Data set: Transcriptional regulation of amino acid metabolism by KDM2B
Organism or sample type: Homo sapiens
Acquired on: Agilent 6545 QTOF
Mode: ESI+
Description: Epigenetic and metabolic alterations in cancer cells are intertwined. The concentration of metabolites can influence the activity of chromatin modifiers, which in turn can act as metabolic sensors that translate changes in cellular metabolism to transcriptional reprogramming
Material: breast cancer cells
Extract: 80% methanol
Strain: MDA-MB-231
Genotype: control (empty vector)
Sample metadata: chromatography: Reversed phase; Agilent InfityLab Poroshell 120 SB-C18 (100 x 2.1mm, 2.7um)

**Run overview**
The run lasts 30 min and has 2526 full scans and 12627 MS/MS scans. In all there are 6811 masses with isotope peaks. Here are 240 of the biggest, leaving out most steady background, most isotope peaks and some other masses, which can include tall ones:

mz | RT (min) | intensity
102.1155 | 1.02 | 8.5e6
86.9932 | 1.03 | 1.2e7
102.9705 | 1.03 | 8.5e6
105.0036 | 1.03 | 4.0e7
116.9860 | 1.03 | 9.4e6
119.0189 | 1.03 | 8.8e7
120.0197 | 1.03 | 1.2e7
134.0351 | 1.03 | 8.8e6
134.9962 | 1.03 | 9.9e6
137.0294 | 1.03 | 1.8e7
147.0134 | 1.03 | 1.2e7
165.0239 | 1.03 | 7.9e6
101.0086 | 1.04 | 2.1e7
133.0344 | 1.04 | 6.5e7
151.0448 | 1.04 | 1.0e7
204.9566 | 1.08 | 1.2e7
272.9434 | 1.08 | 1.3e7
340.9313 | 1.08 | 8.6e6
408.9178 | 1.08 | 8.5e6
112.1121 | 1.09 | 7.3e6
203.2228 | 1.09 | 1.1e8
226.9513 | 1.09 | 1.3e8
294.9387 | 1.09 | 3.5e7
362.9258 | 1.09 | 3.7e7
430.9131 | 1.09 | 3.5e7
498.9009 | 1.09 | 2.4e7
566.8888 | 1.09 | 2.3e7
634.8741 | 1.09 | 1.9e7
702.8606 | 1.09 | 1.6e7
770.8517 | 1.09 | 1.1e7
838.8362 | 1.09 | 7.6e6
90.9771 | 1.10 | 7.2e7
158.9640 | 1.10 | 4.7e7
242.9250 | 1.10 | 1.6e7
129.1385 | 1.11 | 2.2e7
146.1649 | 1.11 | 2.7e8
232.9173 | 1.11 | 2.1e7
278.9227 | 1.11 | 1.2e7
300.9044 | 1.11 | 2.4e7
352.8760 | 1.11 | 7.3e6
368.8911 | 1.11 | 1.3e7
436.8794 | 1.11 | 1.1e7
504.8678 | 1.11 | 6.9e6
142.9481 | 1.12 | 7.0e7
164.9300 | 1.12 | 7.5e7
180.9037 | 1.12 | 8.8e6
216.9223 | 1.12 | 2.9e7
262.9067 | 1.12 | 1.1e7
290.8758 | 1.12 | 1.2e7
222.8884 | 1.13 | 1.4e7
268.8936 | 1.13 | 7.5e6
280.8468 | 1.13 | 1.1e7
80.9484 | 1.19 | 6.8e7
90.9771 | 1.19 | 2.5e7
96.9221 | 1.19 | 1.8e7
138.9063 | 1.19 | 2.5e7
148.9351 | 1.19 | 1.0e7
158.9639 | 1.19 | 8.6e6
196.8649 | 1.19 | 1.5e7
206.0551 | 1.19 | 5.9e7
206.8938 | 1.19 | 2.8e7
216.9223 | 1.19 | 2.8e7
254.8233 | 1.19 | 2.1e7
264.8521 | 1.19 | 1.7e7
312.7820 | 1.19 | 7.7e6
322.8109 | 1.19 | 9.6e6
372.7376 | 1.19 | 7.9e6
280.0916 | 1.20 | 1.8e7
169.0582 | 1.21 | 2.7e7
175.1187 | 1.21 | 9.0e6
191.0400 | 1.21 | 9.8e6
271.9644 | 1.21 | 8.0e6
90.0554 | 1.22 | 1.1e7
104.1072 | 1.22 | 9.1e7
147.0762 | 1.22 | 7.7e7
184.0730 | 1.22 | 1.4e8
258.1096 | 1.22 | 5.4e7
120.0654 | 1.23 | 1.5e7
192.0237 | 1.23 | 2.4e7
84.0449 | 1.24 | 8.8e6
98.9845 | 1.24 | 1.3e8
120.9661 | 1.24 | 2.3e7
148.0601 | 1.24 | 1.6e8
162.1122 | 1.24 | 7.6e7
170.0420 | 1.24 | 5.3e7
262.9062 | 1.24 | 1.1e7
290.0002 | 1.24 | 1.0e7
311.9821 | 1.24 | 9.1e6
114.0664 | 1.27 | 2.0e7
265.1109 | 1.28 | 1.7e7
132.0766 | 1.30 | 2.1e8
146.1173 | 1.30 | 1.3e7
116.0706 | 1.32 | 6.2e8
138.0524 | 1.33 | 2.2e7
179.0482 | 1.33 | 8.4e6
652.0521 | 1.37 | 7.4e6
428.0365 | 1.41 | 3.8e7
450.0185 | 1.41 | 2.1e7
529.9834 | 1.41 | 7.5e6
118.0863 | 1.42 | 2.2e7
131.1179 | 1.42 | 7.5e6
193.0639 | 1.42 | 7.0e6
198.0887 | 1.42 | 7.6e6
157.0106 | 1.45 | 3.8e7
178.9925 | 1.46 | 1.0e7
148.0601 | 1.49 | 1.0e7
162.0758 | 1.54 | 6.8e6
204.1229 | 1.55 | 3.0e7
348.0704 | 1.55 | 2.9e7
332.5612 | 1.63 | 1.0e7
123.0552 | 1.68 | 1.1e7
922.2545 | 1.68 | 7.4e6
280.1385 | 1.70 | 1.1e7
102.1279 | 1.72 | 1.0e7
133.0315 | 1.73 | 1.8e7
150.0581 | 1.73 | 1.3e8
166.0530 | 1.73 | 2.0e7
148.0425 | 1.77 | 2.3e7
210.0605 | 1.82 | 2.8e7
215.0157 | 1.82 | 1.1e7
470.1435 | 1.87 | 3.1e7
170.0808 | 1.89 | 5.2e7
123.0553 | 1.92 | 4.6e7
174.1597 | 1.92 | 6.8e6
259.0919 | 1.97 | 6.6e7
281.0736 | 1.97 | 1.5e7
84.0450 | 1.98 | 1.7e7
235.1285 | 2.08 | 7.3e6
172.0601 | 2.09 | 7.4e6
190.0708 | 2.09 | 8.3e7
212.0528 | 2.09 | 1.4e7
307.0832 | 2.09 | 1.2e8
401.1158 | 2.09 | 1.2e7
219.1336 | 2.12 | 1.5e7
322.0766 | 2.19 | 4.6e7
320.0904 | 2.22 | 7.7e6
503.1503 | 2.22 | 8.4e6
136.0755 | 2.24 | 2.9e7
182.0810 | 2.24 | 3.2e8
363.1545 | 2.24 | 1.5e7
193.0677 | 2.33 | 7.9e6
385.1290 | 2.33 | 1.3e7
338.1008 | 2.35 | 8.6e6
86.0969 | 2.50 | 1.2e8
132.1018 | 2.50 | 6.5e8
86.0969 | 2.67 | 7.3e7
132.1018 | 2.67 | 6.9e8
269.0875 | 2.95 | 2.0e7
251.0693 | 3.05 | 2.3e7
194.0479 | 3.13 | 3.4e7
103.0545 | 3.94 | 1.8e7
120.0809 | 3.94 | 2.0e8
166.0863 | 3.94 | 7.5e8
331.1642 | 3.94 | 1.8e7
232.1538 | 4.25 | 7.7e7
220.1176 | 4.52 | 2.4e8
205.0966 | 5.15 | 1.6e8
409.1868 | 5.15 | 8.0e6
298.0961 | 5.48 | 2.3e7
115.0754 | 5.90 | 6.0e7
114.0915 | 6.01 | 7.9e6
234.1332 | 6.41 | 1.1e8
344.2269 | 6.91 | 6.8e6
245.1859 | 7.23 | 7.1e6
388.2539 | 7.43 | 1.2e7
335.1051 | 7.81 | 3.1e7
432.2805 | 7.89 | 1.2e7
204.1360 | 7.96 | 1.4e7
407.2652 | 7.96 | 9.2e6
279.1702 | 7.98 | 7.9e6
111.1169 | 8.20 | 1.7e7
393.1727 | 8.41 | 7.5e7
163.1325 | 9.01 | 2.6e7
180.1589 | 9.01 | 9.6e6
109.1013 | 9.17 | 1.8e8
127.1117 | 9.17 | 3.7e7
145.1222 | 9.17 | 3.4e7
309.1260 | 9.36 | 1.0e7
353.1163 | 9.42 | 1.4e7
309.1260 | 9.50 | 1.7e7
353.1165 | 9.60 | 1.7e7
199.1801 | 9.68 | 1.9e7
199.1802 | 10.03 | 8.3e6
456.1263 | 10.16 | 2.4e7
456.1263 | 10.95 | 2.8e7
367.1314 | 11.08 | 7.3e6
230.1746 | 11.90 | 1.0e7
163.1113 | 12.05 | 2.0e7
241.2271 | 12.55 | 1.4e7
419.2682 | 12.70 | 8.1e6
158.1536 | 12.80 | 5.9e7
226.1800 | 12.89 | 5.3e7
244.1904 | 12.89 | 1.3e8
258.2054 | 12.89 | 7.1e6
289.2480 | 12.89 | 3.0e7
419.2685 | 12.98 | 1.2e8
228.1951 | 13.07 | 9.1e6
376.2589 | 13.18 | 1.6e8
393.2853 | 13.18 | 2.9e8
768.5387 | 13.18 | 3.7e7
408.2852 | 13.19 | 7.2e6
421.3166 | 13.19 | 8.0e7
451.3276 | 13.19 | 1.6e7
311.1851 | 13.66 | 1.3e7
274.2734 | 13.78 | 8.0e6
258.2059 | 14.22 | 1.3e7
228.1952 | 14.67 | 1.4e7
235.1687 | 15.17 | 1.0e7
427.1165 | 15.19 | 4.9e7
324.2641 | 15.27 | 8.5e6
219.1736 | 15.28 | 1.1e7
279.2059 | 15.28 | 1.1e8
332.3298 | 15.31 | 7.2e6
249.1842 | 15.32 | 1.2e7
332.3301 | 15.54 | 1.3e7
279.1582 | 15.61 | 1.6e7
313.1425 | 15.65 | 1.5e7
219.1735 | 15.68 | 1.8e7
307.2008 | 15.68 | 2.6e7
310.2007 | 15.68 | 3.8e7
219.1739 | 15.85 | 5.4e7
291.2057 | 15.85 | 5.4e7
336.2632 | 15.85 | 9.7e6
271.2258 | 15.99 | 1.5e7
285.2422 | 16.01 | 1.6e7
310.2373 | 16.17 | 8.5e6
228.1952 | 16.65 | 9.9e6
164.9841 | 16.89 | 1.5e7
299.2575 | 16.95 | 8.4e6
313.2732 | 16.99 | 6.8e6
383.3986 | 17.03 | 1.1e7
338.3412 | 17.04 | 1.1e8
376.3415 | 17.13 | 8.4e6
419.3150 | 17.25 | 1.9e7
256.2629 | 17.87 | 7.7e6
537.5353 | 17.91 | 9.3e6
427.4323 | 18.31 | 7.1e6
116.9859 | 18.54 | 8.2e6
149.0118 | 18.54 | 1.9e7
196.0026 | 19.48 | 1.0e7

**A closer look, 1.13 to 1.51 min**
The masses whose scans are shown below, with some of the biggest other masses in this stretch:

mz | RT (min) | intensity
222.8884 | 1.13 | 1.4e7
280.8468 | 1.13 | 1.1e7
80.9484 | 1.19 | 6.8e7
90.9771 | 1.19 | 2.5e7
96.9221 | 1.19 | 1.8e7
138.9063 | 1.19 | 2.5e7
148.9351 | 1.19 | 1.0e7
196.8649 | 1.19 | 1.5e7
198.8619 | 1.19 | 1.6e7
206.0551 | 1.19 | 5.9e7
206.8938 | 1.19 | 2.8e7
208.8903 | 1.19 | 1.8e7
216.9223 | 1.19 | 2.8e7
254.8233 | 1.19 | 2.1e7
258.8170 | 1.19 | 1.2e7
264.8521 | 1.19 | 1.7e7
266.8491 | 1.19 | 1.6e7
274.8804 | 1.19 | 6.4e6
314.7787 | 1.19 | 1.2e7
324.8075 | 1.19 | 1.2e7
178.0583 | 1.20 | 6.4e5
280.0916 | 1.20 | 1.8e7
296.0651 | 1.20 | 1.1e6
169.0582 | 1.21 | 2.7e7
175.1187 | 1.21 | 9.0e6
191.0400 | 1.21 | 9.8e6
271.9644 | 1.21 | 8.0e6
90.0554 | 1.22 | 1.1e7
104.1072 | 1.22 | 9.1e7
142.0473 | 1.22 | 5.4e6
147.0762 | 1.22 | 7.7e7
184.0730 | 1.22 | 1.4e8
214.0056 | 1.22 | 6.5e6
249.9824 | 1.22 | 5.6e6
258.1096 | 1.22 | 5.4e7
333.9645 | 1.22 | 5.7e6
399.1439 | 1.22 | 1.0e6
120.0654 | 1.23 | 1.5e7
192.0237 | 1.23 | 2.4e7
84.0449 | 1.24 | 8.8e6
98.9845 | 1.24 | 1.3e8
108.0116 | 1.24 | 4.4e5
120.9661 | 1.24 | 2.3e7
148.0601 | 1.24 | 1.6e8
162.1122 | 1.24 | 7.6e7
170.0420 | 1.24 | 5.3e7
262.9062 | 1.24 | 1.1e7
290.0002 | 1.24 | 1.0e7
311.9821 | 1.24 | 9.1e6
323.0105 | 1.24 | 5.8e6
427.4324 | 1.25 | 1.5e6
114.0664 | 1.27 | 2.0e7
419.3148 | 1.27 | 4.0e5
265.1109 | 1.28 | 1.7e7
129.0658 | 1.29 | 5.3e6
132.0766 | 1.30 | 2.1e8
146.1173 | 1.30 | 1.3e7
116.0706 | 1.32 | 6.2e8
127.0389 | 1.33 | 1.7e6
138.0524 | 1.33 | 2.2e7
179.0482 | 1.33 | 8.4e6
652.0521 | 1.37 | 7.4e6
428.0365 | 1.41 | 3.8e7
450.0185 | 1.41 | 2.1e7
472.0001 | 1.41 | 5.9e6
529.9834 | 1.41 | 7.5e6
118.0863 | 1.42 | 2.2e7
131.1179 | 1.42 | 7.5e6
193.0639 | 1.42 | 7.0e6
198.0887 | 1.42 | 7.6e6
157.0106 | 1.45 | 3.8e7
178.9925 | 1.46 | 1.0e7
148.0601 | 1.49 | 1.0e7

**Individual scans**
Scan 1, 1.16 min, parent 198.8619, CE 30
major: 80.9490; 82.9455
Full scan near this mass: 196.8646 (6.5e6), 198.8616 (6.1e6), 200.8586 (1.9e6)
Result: Reads as inorganic or metal-containing ion.

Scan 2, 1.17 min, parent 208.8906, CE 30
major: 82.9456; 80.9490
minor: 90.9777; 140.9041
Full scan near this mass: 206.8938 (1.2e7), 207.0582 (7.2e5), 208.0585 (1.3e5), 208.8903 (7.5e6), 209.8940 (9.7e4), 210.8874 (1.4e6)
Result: Reads as inorganic or metal-containing ion.

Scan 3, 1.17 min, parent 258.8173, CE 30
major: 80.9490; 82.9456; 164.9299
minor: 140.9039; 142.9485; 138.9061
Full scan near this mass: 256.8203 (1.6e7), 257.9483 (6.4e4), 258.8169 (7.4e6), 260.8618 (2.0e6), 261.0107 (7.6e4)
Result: Reads as inorganic or metal-containing ion.

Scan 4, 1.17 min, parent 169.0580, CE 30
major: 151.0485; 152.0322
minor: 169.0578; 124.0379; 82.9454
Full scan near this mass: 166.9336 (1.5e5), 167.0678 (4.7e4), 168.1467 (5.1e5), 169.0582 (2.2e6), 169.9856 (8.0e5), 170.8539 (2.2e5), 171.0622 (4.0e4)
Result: Glutamine, NC(=O)CCC(N)C(=O)O; C5H10N2O3, [M+Na]+. No standard was run. Class: Carboxylic acids and derivatives.
Possible structures for C5H10N2O3 [M+Na]+ (probability): Glutamine, NC(=O)CCC(N)C(=O)O: 94%; not listed: 6%
Peak assignments: 169.0578 precursor; 152.0322 C5H7NNaO3+; 151.0485 C5H8N2NaO2+

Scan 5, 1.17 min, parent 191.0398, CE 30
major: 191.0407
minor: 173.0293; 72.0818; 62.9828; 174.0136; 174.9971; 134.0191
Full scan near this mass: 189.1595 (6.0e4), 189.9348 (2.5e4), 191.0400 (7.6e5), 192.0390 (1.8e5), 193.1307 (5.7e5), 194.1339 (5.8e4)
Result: Appears at about the same time as scan 4, and together they fit one molecule, C5H10N2O3, as [M+Na]+ there and [M+2Na-H]+ here. Going by this scan only: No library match. Formula: undetermined. Precursor loses NH3 to 174.0136, H2O to 173.0293.

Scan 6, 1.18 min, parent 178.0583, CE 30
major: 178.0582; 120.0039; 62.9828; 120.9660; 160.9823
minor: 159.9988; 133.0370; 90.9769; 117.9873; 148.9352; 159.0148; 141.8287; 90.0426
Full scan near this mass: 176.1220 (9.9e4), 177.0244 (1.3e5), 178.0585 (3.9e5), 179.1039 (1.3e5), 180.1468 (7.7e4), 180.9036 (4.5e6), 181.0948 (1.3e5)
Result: Ion formula C6H9N3NaO2+; adduct and structure open.

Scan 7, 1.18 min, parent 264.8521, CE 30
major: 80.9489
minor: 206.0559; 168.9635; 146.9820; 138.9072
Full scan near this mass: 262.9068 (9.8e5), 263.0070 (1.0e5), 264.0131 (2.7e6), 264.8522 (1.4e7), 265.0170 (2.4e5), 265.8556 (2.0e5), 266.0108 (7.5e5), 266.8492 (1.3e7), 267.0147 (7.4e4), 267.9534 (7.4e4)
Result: Reads as inorganic or metal-containing ion.

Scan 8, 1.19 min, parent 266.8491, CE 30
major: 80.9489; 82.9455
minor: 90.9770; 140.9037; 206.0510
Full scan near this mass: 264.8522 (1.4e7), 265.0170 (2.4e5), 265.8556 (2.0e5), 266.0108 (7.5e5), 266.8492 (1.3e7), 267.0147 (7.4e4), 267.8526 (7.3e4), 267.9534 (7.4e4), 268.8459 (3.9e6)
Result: Reads as inorganic or metal-containing ion.

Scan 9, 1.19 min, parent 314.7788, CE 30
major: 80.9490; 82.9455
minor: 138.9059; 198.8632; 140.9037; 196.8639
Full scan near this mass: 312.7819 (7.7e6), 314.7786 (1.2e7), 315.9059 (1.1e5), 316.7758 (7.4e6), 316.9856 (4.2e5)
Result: Reads as inorganic or metal-containing ion.

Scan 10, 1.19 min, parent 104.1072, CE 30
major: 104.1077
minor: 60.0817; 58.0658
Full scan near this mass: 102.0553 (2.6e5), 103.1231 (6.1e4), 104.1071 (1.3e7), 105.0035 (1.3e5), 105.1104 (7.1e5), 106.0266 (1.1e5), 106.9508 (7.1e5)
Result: Best ion formula, uncertain: C5H14NO+. May be an in-source fragment.
Peak assignments: 104.1077 precursor; 60.0817 C3H10N+; 58.0658 C3H8N+

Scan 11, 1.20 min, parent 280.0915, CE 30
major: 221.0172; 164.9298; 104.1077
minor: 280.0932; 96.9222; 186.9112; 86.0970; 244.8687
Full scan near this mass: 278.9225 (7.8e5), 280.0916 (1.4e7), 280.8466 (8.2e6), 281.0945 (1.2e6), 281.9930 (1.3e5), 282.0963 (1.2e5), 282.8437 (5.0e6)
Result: Ion formula C8H20NNaO6P+; adduct and structure open. This ion alone may not settle the call.

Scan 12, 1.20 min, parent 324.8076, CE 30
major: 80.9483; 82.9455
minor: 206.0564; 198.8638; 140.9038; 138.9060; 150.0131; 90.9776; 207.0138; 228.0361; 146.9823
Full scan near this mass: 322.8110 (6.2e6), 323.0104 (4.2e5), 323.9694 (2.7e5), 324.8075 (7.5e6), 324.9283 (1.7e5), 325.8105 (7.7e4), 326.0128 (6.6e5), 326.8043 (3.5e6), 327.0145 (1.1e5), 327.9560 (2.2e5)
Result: Reads as inorganic or metal-containing ion.

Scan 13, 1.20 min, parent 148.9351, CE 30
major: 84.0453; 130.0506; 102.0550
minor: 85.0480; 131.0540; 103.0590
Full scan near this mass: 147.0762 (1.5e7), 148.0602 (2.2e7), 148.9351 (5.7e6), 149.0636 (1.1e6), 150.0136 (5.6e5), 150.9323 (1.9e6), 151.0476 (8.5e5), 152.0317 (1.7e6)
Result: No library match. Formula: undetermined.

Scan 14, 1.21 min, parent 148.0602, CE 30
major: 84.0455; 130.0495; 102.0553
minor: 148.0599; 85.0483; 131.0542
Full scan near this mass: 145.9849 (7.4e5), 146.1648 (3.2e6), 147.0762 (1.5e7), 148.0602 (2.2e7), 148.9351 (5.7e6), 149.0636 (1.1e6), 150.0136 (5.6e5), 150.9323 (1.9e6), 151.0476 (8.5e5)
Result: [M+H]+ of C5H9NO4, probably glutamic acid, NC(CCC(=O)O)C(=O)O. Class: Carboxylic acids and derivatives.
Possible structures for C5H9NO4 [M+H]+ (probability): glutamic acid, NC(CCC(=O)O)C(=O)O: 81%; not listed: 19%
Peak assignments: 148.0599 precursor; 130.0495 C5H8NO3+; 102.0553 C4H8NO2+; 84.0455 C4H6NO+

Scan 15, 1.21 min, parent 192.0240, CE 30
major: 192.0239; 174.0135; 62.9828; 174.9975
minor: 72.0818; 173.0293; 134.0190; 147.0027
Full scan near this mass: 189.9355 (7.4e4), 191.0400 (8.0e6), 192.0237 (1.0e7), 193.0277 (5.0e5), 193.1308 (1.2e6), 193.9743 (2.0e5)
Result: Appears at about the same time as scan 14, and the two masses fit one molecule, C5H9NO4, as [M+H]+ there and [M+2Na-H]+ here. From this scan alone: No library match. Formula: undetermined. Precursor loses NH3 to 174.9975, H2O to 174.0135, CH3NO to 147.0027, C5H7NO3 to 62.9828.

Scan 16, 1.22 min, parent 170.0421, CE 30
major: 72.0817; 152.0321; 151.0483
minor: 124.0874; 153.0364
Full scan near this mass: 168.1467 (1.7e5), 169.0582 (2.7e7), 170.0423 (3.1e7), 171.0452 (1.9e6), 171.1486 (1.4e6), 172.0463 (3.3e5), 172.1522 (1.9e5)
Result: Appears at about the same time as scan 14, and the two masses fit one molecule, C5H9NO4, as [M+H]+ there and [M+Na]+ here. That would make the ion C5H9NNaO4+.

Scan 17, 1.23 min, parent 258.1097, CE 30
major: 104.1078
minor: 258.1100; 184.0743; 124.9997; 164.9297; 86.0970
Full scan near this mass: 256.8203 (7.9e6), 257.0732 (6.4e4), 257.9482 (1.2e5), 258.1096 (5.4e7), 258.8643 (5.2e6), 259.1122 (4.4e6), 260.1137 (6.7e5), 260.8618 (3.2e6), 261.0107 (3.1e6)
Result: Appears at about the same time as scan 11, and the two masses fit one molecule, C8H20NO6P, as [M+Na]+ there and [M+H]+ here. Glycero-3-phosphocholine, C8H20NO6P, [M+H]+, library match (level 2). SMILES C[N+](C)(C)CCOP(=O)([O-])OCC(O)CO. (Glycerophospholipids).
Peak assignments: 258.1100 precursor; 184.0743 C5H15NO4P+; 124.9997 C2H6O4P+; 104.1078 C5H14NO+; 86.0970 C5H12N+

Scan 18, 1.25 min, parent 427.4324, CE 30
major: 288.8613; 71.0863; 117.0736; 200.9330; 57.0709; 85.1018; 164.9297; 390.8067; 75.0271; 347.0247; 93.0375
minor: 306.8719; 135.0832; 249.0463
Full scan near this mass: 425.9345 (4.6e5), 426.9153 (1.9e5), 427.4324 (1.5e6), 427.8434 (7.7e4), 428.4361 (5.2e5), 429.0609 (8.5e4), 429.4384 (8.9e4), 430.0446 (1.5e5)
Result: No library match. Formula: undetermined. By mass alone: 85.1018 C6H13+, 71.0863 C5H11+.

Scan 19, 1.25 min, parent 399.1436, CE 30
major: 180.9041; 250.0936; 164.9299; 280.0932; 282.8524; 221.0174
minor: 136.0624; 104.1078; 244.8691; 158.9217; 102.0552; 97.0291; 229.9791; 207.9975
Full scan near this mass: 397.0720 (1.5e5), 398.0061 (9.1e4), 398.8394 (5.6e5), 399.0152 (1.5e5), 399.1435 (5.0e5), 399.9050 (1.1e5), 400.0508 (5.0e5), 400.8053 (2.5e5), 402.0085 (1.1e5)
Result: Best ion formula, uncertain: C15H23N6O5S+. Some main peaks are unassigned, so the spectrum may be mixed. The spectrum may be mixed.

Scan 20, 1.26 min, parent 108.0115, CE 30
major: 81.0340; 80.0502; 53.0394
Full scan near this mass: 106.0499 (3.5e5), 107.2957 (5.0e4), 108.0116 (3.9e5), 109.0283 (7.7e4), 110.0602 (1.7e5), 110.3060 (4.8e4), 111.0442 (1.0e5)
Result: Best ion formula, uncertain: C2H6NO2S+. This ion alone may not settle the call.

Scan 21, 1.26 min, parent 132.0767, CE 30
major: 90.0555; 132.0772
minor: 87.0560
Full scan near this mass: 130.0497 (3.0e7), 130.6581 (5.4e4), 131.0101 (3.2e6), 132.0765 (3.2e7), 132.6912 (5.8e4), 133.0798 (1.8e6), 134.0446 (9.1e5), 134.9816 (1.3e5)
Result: [M+H]+ of C4H9N3O2, probably Creatine, CN(CC(=O)O)C(=N)N. Class: Carboxylic acids and derivatives.
Possible structures for C4H9N3O2 [M+H]+ (probability): Creatine, CN(CC(=O)O)C(=N)N: 85%; not listed: 15%
Peak assignments: 132.0772 precursor; 90.0555 C3H8NO2+

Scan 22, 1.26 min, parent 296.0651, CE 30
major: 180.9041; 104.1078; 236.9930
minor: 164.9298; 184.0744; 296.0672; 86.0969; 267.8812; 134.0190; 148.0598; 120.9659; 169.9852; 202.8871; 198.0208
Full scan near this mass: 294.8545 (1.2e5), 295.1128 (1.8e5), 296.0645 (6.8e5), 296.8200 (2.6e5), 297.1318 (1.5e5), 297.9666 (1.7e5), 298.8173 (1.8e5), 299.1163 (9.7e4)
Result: Comes out with scan 17, and the two masses fit one molecule, C8H20NO6P, as [M+H]+ there and [M+K]+ here. That would make the ion C8H20KNO6P+.
Peak assignments: 296.0672 precursor; 236.9930 C5H11KO6P+; 104.1078 C5H14NO+; 86.0969 C5H12N+

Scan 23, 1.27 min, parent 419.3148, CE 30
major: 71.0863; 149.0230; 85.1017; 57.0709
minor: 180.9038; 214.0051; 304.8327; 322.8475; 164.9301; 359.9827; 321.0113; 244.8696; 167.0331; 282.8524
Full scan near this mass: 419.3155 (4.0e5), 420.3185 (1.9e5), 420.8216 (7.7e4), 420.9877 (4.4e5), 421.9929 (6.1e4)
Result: C26H43O4+; most likely C26H42O4 as [M+H]+. No structure assigned. Class: Benzene and substituted derivatives. A better scan would help confirm this.
Possible structures for C26H42O4 [M+H]+ (probability): Maxacalcitol, C=C1C(=CC=C2CCCC3(C)C2CCC3C(C)OCCC(C)(C)O)CC(O)CC1O: 21%; Diisononyl phthalate, CC(C)CCCCCCOC(=O)c1ccccc1C(=O)OCCCCCCC(C)C: 8%; bis(4,5-dimethylheptyl) benzene-1,2-dicarboxylate, CCC(C)C(C)CCCOC(=O)c1ccccc1C(=O)OCCCC(C)C(C)CC: 5%; Octyl decyl phthalate, CCCCCCCCCCOC(=O)c1ccccc1C(=O)OCCCCCCCC: 4%; Bis(3,5,5-trimethylhexyl) phthalate, CC(CCOC(=O)c1ccccc1C(=O)OCCC(C)CC(C)(C)C)CC(C)(C)C: 3%; not listed: 59%
Peak assignments: 149.0230 C8H5O3+; 85.1017 C6H13+; 71.0863 C5H11+; 57.0709 C4H9+

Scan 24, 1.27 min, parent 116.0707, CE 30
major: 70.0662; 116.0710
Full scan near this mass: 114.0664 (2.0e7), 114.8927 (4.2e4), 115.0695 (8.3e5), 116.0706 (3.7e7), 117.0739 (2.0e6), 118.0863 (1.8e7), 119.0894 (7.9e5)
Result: Ion formula C5H10NO2+; adduct and structure open. May be an in-source fragment.
Peak assignments: 116.0710 precursor; 70.0662 C4H8N+

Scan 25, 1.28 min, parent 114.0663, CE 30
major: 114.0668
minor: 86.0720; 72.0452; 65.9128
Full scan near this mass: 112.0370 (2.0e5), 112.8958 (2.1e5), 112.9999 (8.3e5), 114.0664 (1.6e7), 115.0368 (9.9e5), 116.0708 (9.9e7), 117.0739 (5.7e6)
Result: Best ion formula, uncertain: C4H8N3O+. May be an in-source fragment.
Peak assignments: 114.0668 precursor; 86.0720 C3H8N3+; 72.0452 C3H6NO+

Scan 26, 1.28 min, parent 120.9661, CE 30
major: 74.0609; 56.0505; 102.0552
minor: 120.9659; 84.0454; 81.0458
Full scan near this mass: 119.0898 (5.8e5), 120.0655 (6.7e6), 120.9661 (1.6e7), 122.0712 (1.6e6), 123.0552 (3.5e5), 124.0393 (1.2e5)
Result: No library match. Formula: undetermined.

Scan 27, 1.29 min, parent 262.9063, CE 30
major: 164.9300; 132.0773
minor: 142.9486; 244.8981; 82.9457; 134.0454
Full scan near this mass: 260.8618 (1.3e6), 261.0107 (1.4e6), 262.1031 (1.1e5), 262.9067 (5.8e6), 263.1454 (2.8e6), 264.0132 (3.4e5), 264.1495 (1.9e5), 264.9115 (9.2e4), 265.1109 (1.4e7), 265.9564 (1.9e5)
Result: Reads as inorganic or metal-containing ion.

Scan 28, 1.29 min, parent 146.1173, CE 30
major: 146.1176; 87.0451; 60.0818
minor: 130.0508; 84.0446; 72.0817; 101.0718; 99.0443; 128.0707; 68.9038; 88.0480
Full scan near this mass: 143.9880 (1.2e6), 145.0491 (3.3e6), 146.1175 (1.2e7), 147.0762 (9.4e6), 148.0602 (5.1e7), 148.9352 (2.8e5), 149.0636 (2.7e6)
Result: Best ion formula, uncertain: C7H16NO2+. This spectrum alone may not be enough to confirm it.
Peak assignments: 146.1176 precursor; 87.0451 C4H7O2+; 84.0446 C4H6NO+; 72.0817 C4H10N+; 60.0818 C3H10N+

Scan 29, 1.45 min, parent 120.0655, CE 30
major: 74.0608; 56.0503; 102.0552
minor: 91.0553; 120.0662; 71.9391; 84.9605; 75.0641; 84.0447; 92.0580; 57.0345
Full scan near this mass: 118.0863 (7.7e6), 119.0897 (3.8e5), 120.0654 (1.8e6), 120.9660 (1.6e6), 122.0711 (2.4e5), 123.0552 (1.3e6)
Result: C4H10NO3+; most likely C4H9NO3 as [M+H]+. No structure assigned. Class: Carboxylic acids and derivatives.
Possible structures for C4H9NO3 [M+H]+ (probability): threonine, CC(O)C(N)C(=O)O: 16%; not listed: 84%
Peak assignments: 120.0662 precursor; 102.0552 C4H8NO2+; 74.0608 C3H8NO+; 56.0503 C3H6N+

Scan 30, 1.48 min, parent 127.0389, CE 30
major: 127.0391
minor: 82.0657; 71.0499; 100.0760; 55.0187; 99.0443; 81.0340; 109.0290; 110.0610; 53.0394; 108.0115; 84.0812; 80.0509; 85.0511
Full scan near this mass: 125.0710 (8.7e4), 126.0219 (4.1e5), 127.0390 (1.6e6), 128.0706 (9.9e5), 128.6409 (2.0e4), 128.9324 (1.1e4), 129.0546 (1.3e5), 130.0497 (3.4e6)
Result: Ion formula C6H7O3+; adduct and structure open. Class: Pyrans.
Peak assignments: 127.0391 precursor; 109.0290 C6H5O2+; 99.0443 C5H7O2+; 81.0340 C5H5O+; 71.0499 C4H7O+; 55.0187 C3H3O+; 53.0394 C4H5+

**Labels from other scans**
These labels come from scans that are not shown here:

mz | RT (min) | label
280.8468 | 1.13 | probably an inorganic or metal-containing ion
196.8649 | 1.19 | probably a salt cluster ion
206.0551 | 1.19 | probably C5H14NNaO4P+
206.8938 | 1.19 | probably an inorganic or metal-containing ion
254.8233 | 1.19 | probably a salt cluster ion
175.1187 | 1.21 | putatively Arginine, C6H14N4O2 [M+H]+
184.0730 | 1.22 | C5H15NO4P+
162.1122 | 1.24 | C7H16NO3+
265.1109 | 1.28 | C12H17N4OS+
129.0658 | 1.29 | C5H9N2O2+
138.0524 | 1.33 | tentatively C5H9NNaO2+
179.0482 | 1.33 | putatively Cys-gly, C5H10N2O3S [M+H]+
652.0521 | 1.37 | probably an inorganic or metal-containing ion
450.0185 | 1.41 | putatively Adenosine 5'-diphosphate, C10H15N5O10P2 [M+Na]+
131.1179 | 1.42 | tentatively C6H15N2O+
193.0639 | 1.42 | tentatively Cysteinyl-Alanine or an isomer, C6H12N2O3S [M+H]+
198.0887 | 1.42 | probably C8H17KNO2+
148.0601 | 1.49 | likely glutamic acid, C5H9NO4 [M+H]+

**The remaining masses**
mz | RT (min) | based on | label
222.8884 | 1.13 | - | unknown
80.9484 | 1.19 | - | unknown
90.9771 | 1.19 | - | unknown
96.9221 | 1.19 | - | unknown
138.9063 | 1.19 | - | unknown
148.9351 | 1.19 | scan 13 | unknown
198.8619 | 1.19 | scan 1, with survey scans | probably an isotope peak of 196.8649
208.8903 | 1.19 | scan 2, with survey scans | probably an isotope peak of 206.8938
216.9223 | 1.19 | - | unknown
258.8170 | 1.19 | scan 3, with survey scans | probably an isotope peak of 256.8204
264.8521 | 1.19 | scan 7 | probably an inorganic or metal-containing ion
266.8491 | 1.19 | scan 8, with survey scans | probably an isotope peak of 264.8521
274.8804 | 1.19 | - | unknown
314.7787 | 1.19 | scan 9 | probably an inorganic or metal-containing ion
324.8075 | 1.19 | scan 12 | probably an inorganic or metal-containing ion
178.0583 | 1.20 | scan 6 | probably C6H9N3NaO2+
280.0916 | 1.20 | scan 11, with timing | probably [M+Na]+ of the molecule that gives 258.1096 (putatively Glycero-3-phosphocholine)
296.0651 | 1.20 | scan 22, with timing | probably [M+K]+ of the molecule that gives 258.1096 (putatively Glycero-3-phosphocholine)
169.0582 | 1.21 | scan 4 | Glutamine, C5H10N2O3 [M+Na]+
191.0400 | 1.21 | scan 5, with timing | probably [M+2Na-H]+ of the molecule that gives 169.0582 (Glutamine)
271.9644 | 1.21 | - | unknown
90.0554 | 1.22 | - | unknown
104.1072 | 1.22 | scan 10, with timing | C5H14NO+, probably an in-source fragment of the molecule that gives 258.1096 (putatively Glycero-3-phosphocholine)
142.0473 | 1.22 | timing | probably [M+Na]+ of the molecule that gives 120.0654 (C4H9NO3)
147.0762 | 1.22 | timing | probably [M+H]+ of the molecule that gives 169.0582 (Glutamine)
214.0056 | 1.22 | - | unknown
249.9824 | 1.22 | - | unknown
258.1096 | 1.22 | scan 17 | putatively Glycero-3-phosphocholine, C8H20NO6P [M+H]+
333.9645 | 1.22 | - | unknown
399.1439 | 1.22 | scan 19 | tentatively C15H23N6O5S+ (the spectrum may be mixed)
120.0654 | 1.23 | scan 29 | probably C4H9NO3 [M+H]+
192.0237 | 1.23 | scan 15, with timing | probably [M+2Na-H]+ of the molecule that gives 148.0601 (likely glutamic acid)
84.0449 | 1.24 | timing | probably an in-source fragment of the molecule that gives 148.0601 (likely glutamic acid)
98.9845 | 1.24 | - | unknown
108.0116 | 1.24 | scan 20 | tentatively C2H6NO2S+
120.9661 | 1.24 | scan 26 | unknown
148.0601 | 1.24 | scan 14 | likely glutamic acid, C5H9NO4 [M+H]+
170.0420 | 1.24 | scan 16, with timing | probably [M+Na]+ of the molecule that gives 148.0601 (likely glutamic acid)
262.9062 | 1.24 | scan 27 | probably an inorganic or metal-containing ion
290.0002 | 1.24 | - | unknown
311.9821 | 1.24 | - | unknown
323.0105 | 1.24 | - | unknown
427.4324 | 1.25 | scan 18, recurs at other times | unknown (perhaps background, or a peak's tail)
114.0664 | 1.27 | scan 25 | tentatively C4H8N3O+
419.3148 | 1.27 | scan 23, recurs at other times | probably C26H42O4 [M+H]+ (perhaps background, or a peak's tail)
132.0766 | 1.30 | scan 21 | likely Creatine, C4H9N3O2 [M+H]+
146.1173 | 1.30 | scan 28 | tentatively C7H16NO2+
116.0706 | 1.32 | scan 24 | probably C5H10NO2+
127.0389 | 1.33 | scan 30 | C6H7O3+
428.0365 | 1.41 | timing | probably [M+H]+ of the molecule that gives 450.0185 (putatively Adenosine 5'-diphosphate)
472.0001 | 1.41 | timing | probably [M+2Na-H]+ of the molecule that gives 450.0185 (putatively Adenosine 5'-diphosphate)
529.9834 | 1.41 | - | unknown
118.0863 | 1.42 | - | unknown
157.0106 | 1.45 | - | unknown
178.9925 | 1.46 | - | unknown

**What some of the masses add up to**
- At 1.21 min, 3 masses probably come from one molecule, Glutamine (C5H10N2O3): 169.0582 [M+Na]+, 147.0762 [M+H]+ and 191.0400 [M+2Na-H]+.
- At 1.22 min, 4 masses probably come from one molecule, putatively Glycero-3-phosphocholine (C8H20NO6P): 258.1096 [M+H]+, 280.0916 [M+Na]+, 296.0651 [M+K]+ and 104.1072 fragment.
- At 1.23 min, 2 masses probably come from one molecule, C4H9NO3: 120.0654 [M+H]+ and 142.0473 [M+Na]+.
- At 1.24 min, 4 masses probably come from one molecule, likely glutamic acid (C5H9NO4): 148.0601 [M+H]+, 170.0420 [M+Na]+, 192.0237 [M+2Na-H]+ and 84.0449 fragment.
- At 1.41 min, 3 masses probably come from one molecule, putatively Adenosine 5'-diphosphate (C10H15N5O10P2): 450.0185 [M+Na]+, 428.0365 [M+H]+ and 472.0001 [M+2Na-H]+.